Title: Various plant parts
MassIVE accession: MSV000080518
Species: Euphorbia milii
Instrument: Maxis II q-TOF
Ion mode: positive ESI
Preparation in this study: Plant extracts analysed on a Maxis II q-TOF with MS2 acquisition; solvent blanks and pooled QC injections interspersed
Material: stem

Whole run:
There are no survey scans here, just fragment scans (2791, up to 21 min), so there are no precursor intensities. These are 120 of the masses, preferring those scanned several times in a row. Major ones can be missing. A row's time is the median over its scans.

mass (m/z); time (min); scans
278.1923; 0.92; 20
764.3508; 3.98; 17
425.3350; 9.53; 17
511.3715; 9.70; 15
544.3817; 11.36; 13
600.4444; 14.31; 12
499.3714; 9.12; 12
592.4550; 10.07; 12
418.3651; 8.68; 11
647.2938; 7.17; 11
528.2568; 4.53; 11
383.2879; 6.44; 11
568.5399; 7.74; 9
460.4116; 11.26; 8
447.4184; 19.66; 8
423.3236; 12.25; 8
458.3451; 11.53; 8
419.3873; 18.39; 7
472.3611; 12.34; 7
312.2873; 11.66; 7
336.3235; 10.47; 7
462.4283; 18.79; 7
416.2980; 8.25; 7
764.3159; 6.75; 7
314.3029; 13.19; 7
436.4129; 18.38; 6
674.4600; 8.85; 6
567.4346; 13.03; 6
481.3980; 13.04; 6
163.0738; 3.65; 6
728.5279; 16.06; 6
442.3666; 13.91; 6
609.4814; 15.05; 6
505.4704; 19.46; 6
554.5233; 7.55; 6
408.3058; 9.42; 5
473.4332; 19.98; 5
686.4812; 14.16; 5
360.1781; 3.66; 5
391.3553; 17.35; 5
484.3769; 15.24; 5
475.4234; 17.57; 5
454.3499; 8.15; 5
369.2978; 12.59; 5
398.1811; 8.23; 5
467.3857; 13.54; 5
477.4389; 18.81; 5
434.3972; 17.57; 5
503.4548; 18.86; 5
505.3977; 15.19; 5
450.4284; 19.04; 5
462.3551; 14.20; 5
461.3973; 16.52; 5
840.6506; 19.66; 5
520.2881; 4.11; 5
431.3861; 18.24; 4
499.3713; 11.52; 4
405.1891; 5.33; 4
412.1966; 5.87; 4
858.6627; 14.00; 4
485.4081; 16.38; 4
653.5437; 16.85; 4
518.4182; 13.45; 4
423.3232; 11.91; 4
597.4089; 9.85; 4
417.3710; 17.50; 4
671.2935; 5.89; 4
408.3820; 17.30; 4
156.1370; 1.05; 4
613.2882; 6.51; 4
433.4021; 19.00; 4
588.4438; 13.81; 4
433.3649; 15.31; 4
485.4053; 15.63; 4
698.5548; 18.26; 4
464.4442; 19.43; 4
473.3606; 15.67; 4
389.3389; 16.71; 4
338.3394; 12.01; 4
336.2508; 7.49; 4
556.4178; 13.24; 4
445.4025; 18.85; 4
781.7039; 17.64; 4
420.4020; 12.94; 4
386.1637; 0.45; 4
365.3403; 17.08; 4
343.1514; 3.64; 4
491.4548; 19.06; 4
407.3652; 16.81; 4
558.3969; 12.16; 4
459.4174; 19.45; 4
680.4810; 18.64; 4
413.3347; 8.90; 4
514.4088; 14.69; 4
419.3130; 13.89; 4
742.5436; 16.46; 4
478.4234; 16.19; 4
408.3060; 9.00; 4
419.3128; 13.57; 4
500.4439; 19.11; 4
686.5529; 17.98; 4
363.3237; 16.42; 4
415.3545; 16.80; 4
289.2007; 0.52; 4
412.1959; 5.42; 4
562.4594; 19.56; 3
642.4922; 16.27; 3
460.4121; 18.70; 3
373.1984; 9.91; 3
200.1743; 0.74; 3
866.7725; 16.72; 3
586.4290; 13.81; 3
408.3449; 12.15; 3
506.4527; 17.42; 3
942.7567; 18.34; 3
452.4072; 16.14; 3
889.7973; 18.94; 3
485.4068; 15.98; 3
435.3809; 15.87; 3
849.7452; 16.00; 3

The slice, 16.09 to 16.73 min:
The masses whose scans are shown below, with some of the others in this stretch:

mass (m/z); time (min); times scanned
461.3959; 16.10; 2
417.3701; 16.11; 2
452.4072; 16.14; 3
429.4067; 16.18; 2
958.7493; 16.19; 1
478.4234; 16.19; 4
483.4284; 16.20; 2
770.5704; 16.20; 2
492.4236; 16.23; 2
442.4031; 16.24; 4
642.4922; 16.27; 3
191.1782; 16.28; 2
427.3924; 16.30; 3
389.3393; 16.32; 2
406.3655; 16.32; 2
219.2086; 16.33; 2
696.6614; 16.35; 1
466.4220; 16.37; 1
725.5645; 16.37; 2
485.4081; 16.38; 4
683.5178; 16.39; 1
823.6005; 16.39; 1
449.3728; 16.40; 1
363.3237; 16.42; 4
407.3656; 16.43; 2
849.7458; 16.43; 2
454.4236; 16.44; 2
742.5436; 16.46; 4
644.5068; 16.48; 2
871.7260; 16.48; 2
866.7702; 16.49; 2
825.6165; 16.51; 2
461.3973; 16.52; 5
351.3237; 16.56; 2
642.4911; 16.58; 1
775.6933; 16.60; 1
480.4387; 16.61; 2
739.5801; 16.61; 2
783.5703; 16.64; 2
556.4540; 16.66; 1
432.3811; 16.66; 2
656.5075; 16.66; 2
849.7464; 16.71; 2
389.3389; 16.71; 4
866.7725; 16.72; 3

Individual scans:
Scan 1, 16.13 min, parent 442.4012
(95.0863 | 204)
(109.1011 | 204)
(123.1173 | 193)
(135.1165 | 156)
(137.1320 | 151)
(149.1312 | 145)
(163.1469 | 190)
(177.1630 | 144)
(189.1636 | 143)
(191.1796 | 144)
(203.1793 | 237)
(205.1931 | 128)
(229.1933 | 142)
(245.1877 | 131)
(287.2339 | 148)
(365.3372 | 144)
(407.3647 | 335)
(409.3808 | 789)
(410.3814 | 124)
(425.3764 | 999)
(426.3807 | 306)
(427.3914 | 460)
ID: The ion is C30H52NO+. Likely class: Prenol lipids.
Fragment ions: 95.0863 = C7H11+ | 109.1011 = C8H13+ | 123.1173 = C9H15+ | 135.1165 = C10H15+ | 137.1320 = C10H17+ | 149.1312 = C11H17+ | 163.1469 = C12H19+ | 177.1630 = C13H21+ | 189.1636 = C14H21+ | 191.1796 = C14H23+ | 203.1793 = C15H23+ | 205.1931 = C15H25+ | 229.1933 = C17H25+ | 245.1877 = C17H25O+ | 287.2339 = C20H31O+ | 407.3647 = C30H47+ (H2O + NH3 lost) | 425.3764 = C30H49O+ (NH3 lost)

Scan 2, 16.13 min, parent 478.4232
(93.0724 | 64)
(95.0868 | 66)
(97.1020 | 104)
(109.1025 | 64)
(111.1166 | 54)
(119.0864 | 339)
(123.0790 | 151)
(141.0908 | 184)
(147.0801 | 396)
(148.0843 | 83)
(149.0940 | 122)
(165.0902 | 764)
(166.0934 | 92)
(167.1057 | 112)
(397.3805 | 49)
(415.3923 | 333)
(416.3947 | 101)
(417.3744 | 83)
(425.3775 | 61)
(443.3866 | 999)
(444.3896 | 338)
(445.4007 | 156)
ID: Ion formula probably C30H56NO3+.
Fragment ions: 95.0868 = C7H11+ | 97.1020 = C7H13+ | 109.1025 = C8H13+ | 111.1166 = C8H15+ | 119.0864 = C9H11+ | 123.0790 = C8H11O+ | 141.0908 = C8H13O2+ | 147.0801 = C10H11O+ | 149.0940 = C10H13O+ | 165.0902 = C10H13O2+ | 167.1057 = C10H15O2+ | 397.3805 = C29H49+ | 415.3923 = C29H51O+ (CH5NO2 lost) | 417.3744 = C28H49O2+ (C2H7NO lost) | 425.3775 = C30H49O+ (2 H2O + NH3 lost) | 443.3866 = C30H51O2+ (H2O + NH3 lost)

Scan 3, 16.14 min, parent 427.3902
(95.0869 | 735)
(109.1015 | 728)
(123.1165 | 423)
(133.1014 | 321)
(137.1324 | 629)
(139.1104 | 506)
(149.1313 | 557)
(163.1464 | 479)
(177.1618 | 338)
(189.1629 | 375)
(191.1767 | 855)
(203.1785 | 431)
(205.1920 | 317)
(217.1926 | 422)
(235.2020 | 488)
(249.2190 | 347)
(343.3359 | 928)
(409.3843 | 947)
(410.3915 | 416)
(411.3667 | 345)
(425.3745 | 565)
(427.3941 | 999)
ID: C30H51O+; most likely C30H50O as [M+H]+. No structure assigned. Likely class: Prenol lipids.
Fragment ions: 95.0869 = C7H11+ | 109.1015 = C8H13+ | 123.1165 = C9H15+ | 133.1014 = C10H13+ | 137.1324 = C10H17+ | 139.1104 = C9H15O+ | 149.1313 = C11H17+ | 163.1464 = C12H19+ | 177.1618 = C13H21+ | 189.1629 = C14H21+ | 203.1785 = C15H23+ | 217.1926 = C16H25+ | 249.2190 = C17H29O+ | 343.3359 = C25H43+ (C5H8O lost) | 409.3843 = C30H49+ (H2O lost) | 427.3941 = precursor
Candidates for C30H50O [M+H]+, with the chance of each: Friedelin, CC1C(=O)CCC2C1(C)CCC1C2(C)CCC2(C)C3CC(C)(C)CCC3(C)CCC12C (22%) | CC1C(=O)CCC2C1(C)CCC1(C)C3(C)CCC4(C)CCC(C)(C)CC4C3CCC21C (9%) | CC1CC2C(C)(CCC3(C)C4CC(C)(C)CCC4(C)CCC23C)C2CCC(=O)C(C)C12 (6%) | 3-Epilupeol, C=C(C)C1CCC2(C)CCC3(C)C(CCC4C5(C)CCC(O)C(C)(C)C5CCC43C)C12 (4%) | other (59%)

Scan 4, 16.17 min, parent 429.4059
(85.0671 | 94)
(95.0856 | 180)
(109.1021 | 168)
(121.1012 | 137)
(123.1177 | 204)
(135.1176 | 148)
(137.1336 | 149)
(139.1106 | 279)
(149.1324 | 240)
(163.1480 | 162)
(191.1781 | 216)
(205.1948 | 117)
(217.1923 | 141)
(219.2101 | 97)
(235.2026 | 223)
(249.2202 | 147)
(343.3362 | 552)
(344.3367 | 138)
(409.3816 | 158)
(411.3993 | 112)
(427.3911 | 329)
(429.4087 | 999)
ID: Ion formula probably C30H53O+. This ion alone may not settle the call.
Fragment ions: 95.0856 = C7H11+ | 109.1021 = C8H13+ | 121.1012 = C9H13+ | 123.1177 = C9H15+ | 135.1176 = C10H15+ | 137.1336 = C10H17+ | 139.1106 = C9H15O+ | 149.1324 = C11H17+ | 163.1480 = C12H19+ | 191.1781 = C14H23+ | 205.1948 = C15H25+ | 217.1923 = C16H25+ | 219.2101 = C16H27+ | 235.2026 = C16H27O+ | 249.2202 = C17H29O+ | 343.3362 = C25H43+ (C5H10O lost) | 411.3993 = C30H51+ (H2O lost) | 429.4087 = precursor

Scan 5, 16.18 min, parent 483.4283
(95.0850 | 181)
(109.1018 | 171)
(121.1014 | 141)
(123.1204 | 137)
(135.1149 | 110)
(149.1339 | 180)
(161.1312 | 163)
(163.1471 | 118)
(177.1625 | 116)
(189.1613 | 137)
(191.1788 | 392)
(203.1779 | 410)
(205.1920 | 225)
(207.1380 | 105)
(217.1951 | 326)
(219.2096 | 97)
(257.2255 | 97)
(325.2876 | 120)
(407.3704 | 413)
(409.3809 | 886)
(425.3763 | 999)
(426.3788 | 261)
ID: Ion formula probably C32H55N2O+. This ion alone may not settle the call.
Fragment ions: 95.0850 = C7H11+ | 109.1018 = C8H13+ | 121.1014 = C9H13+ | 135.1149 = C10H15+ | 149.1339 = C11H17+ | 161.1312 = C12H17+ | 163.1471 = C12H19+ | 177.1625 = C13H21+ | 189.1613 = C14H21+ | 191.1788 = C14H23+ | 203.1779 = C15H23+ | 217.1951 = C16H25+ | 219.2096 = C16H27+ | 257.2255 = C19H29+ | 325.2876 = C24H37+ | 407.3704 = C30H47+ (C2H8N2O lost) | 409.3809 = C30H49+ (C2H6N2O lost) | 425.3763 = C30H49O+ (C2H6N2 lost)

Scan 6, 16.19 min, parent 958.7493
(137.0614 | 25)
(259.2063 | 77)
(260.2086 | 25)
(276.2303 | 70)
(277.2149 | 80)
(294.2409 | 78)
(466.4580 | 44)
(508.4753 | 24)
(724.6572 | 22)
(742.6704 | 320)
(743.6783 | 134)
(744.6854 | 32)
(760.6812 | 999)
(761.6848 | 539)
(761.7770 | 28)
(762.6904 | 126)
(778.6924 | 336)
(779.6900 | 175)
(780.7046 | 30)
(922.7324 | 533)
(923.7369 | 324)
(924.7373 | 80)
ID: Ion formula probably C54H104NO12+.
Fragment ions: 259.2063 = C18H27O+ | 276.2303 = C18H30NO+ | 277.2149 = C18H29O2+ | 294.2409 = C18H32NO2+ | 466.4580 = C30H60NO2+ | 743.6783 = C45H91O7+ | 760.6812 = C48H90NO5+ | 778.6924 = C48H92NO6+ | 779.6900 = C52H91O4+ | 922.7324 = C54H100NO10+ (2 H2O lost)

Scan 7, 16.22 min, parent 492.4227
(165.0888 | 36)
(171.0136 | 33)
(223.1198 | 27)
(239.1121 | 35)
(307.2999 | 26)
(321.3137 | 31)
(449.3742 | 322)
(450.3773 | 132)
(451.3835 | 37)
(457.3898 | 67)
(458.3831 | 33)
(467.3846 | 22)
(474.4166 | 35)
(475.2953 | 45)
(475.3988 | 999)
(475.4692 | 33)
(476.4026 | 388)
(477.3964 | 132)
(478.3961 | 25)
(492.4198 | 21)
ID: Losses from the precursor: NH3 to 475.3988. Tentative formulas, best first: C27H58NO6+ 0.51. Top candidate: [M+NH4]+ of C27H54O6. Assuming C27H58NO6+: assigned product ions: 475.3988 C27H55O6+, 457.3898 C27H53O5+.

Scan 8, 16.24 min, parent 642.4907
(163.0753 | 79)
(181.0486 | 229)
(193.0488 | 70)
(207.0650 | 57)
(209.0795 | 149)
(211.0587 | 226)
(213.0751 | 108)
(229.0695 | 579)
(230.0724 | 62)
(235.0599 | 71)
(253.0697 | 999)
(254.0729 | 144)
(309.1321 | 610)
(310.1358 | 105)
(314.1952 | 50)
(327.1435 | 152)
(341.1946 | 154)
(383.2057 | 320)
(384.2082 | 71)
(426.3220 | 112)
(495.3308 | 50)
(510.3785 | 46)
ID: C36H68NO8+; most likely C36H64O8 as [M+NH4]+. No structure assigned.
Fragment ions: 163.0753 = C10H11O2+ | 181.0486 = C9H9O4+ | 193.0488 = C10H9O4+ | 207.0650 = C11H11O4+ | 209.0795 = C11H13O4+ | 211.0587 = C10H11O5+ | 213.0751 = C10H13O5+ | 229.0695 = C10H13O6+ | 235.0599 = C12H11O5+ | 253.0697 = C12H13O6+ | 309.1321 = C16H21O6+ | 314.1952 = C16H28NO5+ | 327.1435 = C16H23O7+ | 341.1946 = C18H29O6+ | 426.3220 = C24H44NO5+ | 510.3785 = C29H52NO6+

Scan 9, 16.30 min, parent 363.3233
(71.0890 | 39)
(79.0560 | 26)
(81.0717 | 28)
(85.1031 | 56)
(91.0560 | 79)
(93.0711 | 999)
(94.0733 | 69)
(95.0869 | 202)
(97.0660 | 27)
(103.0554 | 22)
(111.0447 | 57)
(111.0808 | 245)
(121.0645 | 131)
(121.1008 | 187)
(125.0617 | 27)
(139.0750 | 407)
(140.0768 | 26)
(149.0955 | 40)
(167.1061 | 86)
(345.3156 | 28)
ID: Tentative formulas, best first: C24H43O2+ 0.88. Assuming C24H43O2+: assigned product ions: 167.1061 C10H15O2+, 139.0750 C8H11O2+, 121.1008 C9H13+, 121.0645 C8H9O+, 111.0808 C7H11O+, 111.0447 C6H7O2+, 95.0869 C7H11+, 93.0711 C7H9+.

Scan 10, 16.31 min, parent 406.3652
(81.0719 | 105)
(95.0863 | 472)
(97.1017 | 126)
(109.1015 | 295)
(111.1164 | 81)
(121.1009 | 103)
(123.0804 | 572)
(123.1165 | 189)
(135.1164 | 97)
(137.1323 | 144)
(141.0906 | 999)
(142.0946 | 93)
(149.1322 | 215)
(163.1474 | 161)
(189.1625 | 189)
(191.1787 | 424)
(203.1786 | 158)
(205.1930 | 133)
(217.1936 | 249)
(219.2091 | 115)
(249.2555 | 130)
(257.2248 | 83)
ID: C26H48NO2+; most likely C26H44O2 as [M+NH4]+. No structure assigned.
Fragment ions: 95.0863 = C7H11+ | 97.1017 = C7H13+ | 109.1015 = C8H13+ | 111.1164 = C8H15+ | 121.1009 = C9H13+ | 123.0804 = C8H11O+ | 123.1165 = C9H15+ | 135.1164 = C10H15+ | 137.1323 = C10H17+ | 141.0906 = C8H13O2+ | 149.1322 = C11H17+ | 163.1474 = C12H19+ | 189.1625 = C14H21+ | 191.1787 = C14H23+ | 203.1786 = C15H23+ | 205.1930 = C15H25+ | 217.1936 = C16H25+ | 219.2091 = C16H27+ | 249.2555 = C18H33+

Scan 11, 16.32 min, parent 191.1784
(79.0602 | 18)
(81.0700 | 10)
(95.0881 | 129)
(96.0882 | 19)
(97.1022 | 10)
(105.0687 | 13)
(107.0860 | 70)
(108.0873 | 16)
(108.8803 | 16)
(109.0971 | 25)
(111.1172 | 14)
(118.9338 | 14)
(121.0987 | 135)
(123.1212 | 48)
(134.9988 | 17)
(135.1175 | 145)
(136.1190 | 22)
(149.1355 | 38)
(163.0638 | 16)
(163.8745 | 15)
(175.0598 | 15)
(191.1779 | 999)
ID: The ion is C14H23+. This scan alone may not settle the call.

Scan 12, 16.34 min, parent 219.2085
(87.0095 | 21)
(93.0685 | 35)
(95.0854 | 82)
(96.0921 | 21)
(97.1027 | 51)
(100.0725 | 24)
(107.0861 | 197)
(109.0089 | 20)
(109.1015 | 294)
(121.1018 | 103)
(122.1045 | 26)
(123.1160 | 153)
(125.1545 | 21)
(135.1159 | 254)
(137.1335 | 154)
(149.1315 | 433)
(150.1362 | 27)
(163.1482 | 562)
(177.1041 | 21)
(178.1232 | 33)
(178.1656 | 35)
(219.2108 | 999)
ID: The ion is C16H27+.
Fragment ions: 93.0685 = C7H9+ | 95.0854 = C7H11+ | 97.1027 = C7H13+ | 107.0861 = C8H11+ | 109.1015 = C8H13+ | 121.1018 = C9H13+ (C7H14 lost) | 123.1160 = C9H15+ (C7H12 lost) | 135.1159 = C10H15+ (C6H12 lost) | 137.1335 = C10H17+ (C6H10 lost) | 149.1315 = C11H17+ (C5H10 lost) | 163.1482 = C12H19+ (C4H8 lost) | 219.2108 = precursor

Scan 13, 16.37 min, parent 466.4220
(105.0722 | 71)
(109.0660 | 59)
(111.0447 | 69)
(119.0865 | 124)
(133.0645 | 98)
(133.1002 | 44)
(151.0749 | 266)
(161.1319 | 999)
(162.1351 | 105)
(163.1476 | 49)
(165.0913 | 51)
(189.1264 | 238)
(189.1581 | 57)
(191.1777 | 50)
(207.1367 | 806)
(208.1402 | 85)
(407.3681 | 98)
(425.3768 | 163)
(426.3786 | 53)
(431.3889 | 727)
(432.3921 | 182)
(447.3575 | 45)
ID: Tentative formulas, best first: C29H56NO3+ 0.33.

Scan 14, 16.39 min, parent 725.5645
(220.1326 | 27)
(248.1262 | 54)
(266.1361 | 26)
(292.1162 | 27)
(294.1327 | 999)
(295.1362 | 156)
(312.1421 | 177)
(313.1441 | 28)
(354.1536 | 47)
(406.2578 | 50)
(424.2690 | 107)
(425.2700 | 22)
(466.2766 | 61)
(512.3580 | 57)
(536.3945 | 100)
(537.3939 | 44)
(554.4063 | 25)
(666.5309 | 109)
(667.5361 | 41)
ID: Tentative formulas, best first: C41H77N2O8+ 0.09.

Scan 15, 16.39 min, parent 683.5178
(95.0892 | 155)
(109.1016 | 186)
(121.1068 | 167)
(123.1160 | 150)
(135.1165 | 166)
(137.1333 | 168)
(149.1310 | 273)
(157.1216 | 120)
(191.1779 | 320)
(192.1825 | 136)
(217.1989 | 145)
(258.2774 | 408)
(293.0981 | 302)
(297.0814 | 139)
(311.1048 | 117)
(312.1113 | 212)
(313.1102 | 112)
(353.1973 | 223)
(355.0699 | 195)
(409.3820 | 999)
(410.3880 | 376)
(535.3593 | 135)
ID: By mass alone: 137.1333 C10H17+, 109.1016 C8H13+.

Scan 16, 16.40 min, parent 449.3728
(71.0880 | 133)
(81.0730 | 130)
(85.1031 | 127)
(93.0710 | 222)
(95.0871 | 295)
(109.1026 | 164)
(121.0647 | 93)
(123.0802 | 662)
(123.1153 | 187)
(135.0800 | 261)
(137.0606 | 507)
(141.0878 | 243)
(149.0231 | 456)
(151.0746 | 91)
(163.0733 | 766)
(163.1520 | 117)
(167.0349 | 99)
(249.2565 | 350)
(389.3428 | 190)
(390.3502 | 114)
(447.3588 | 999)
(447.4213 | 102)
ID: Ion formula probably C30H50NaO+. This ion alone may not settle the call.

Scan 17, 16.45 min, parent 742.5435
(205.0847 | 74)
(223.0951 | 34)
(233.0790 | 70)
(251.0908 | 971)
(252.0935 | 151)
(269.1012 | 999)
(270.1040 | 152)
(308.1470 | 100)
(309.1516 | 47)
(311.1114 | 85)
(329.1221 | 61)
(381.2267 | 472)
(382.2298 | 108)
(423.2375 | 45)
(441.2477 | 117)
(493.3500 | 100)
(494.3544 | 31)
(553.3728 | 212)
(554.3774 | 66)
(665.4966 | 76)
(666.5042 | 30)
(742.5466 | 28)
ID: Ion formula probably C41H77NO8P+. This scan alone may not settle the call.

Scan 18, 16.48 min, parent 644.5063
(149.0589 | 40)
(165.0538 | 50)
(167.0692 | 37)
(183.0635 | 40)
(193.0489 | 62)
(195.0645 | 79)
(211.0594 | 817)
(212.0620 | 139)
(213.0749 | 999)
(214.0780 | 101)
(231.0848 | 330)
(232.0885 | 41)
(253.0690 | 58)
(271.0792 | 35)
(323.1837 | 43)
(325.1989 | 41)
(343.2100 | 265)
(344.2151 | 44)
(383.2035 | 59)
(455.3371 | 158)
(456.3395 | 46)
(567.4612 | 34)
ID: Ion formula probably C36H70NO8+.
Fragment ions: 149.0589 = C9H9O2+ | 165.0538 = C9H9O3+ | 183.0635 = C9H11O4+ | 193.0489 = C10H9O4+ | 195.0645 = C10H11O4+ | 211.0594 = C10H11O5+ | 213.0749 = C10H13O5+ | 231.0848 = C10H15O6+ | 253.0690 = C12H13O6+ | 323.1837 = C18H27O5+ | 325.1989 = C18H29O5+ | 343.2100 = C18H31O6+ | 455.3371 = C26H47O6+

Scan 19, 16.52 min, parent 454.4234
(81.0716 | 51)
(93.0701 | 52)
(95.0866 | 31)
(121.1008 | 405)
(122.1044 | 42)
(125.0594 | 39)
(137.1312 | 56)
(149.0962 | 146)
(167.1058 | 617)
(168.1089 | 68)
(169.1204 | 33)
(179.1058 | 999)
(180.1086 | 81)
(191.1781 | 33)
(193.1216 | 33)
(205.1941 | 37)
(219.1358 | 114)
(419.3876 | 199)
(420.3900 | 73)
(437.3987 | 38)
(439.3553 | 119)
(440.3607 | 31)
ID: C28H56NO3+; most likely C28H52O3 as [M+NH4]+. No structure assigned.
Fragment ions: 81.0716 = C6H9+ | 93.0701 = C7H9+ | 121.1008 = C9H13+ | 137.1312 = C10H17+ | 149.0962 = C10H13O+ | 167.1058 = C10H15O2+ | 179.1058 = C11H15O2+ | 419.3876 = C28H51O2+ (H2O + NH3 lost)

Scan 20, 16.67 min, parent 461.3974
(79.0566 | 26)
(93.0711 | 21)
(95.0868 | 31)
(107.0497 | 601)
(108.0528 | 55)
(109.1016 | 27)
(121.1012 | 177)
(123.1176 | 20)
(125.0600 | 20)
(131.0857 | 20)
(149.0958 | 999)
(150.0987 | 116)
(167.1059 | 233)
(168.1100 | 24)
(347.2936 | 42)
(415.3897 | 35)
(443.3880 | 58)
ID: C30H53O3+; most likely C30H52O3 as [M+H]+. No structure assigned.
Fragment ions: 107.0497 = C7H7O+ | 121.1012 = C9H13+ | 149.0958 = C10H13O+ | 167.1059 = C10H15O2+ | 347.2936 = C23H39O2+ | 443.3880 = C30H51O2+ (H2O lost)

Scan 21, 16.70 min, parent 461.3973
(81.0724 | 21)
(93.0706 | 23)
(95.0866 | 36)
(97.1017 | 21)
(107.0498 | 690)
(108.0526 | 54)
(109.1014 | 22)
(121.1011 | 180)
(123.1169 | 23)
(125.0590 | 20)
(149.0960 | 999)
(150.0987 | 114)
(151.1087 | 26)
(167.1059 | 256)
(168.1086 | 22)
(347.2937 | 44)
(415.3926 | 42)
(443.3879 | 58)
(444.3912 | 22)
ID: C30H53O3+; most likely C30H52O3 as [M+H]+. No structure assigned.
Fragment ions: 107.0498 = C7H7O+ | 121.1011 = C9H13+ | 149.0960 = C10H13O+ | 167.1059 = C10H15O2+ | 347.2937 = C23H39O2+ | 415.3926 = C29H51O+ (CH2O2 lost) | 443.3879 = C30H51O2+ (H2O lost)

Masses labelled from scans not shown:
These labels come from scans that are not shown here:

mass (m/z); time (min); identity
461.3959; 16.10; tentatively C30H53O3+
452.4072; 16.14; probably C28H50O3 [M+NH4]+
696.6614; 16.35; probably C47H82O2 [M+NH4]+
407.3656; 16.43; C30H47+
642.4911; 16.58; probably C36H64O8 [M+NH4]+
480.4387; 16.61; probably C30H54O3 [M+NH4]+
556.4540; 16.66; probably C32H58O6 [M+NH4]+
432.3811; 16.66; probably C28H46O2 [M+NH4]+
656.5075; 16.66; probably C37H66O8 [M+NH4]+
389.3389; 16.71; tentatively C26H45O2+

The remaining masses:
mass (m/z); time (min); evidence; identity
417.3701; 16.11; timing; probably [M+H-H2O]+ of the molecule that gives 452.4072 (C28H50O3)
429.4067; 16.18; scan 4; tentatively C30H53O+
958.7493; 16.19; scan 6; tentatively C54H104NO12+
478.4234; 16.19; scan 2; tentatively C30H56NO3+
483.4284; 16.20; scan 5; tentatively C32H55N2O+
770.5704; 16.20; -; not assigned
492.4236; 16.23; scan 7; not assigned
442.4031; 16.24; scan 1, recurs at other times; C30H52NO+ (perhaps background, or a peak's tail)
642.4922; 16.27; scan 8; probably C36H64O8 [M+NH4]+
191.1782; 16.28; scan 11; probably C14H23+
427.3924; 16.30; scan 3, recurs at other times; probably C30H50O [M+H]+ (perhaps background, or a peak's tail)
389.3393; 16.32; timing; probably [M+H]+ of the molecule that gives 406.3655 (C26H44O2)
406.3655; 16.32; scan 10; probably C26H44O2 [M+NH4]+
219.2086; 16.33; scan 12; C16H27+
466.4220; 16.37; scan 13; not assigned
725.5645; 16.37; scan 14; not assigned
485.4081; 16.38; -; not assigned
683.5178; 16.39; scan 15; not assigned
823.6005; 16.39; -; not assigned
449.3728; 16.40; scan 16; tentatively C30H50NaO+
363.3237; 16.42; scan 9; not assigned
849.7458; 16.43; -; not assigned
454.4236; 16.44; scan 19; probably C28H52O3 [M+NH4]+
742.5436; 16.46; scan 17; tentatively C41H77NO8P+
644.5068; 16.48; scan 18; tentatively C36H70NO8+
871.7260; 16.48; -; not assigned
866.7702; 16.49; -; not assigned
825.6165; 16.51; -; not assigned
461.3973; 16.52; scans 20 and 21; probably C30H52O3 [M+H]+
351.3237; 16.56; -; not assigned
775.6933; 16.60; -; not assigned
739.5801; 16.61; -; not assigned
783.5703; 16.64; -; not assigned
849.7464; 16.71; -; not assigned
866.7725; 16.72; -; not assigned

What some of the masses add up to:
- At 16.14 min, 2 masses probably come from one molecule, C28H50O3: 452.4072 [M+NH4]+ and 417.3701 [M+H-H2O]+.
- At 16.32 min, 2 masses probably come from one molecule, C26H44O2: 406.3655 [M+NH4]+ and 389.3393 [M+H]+.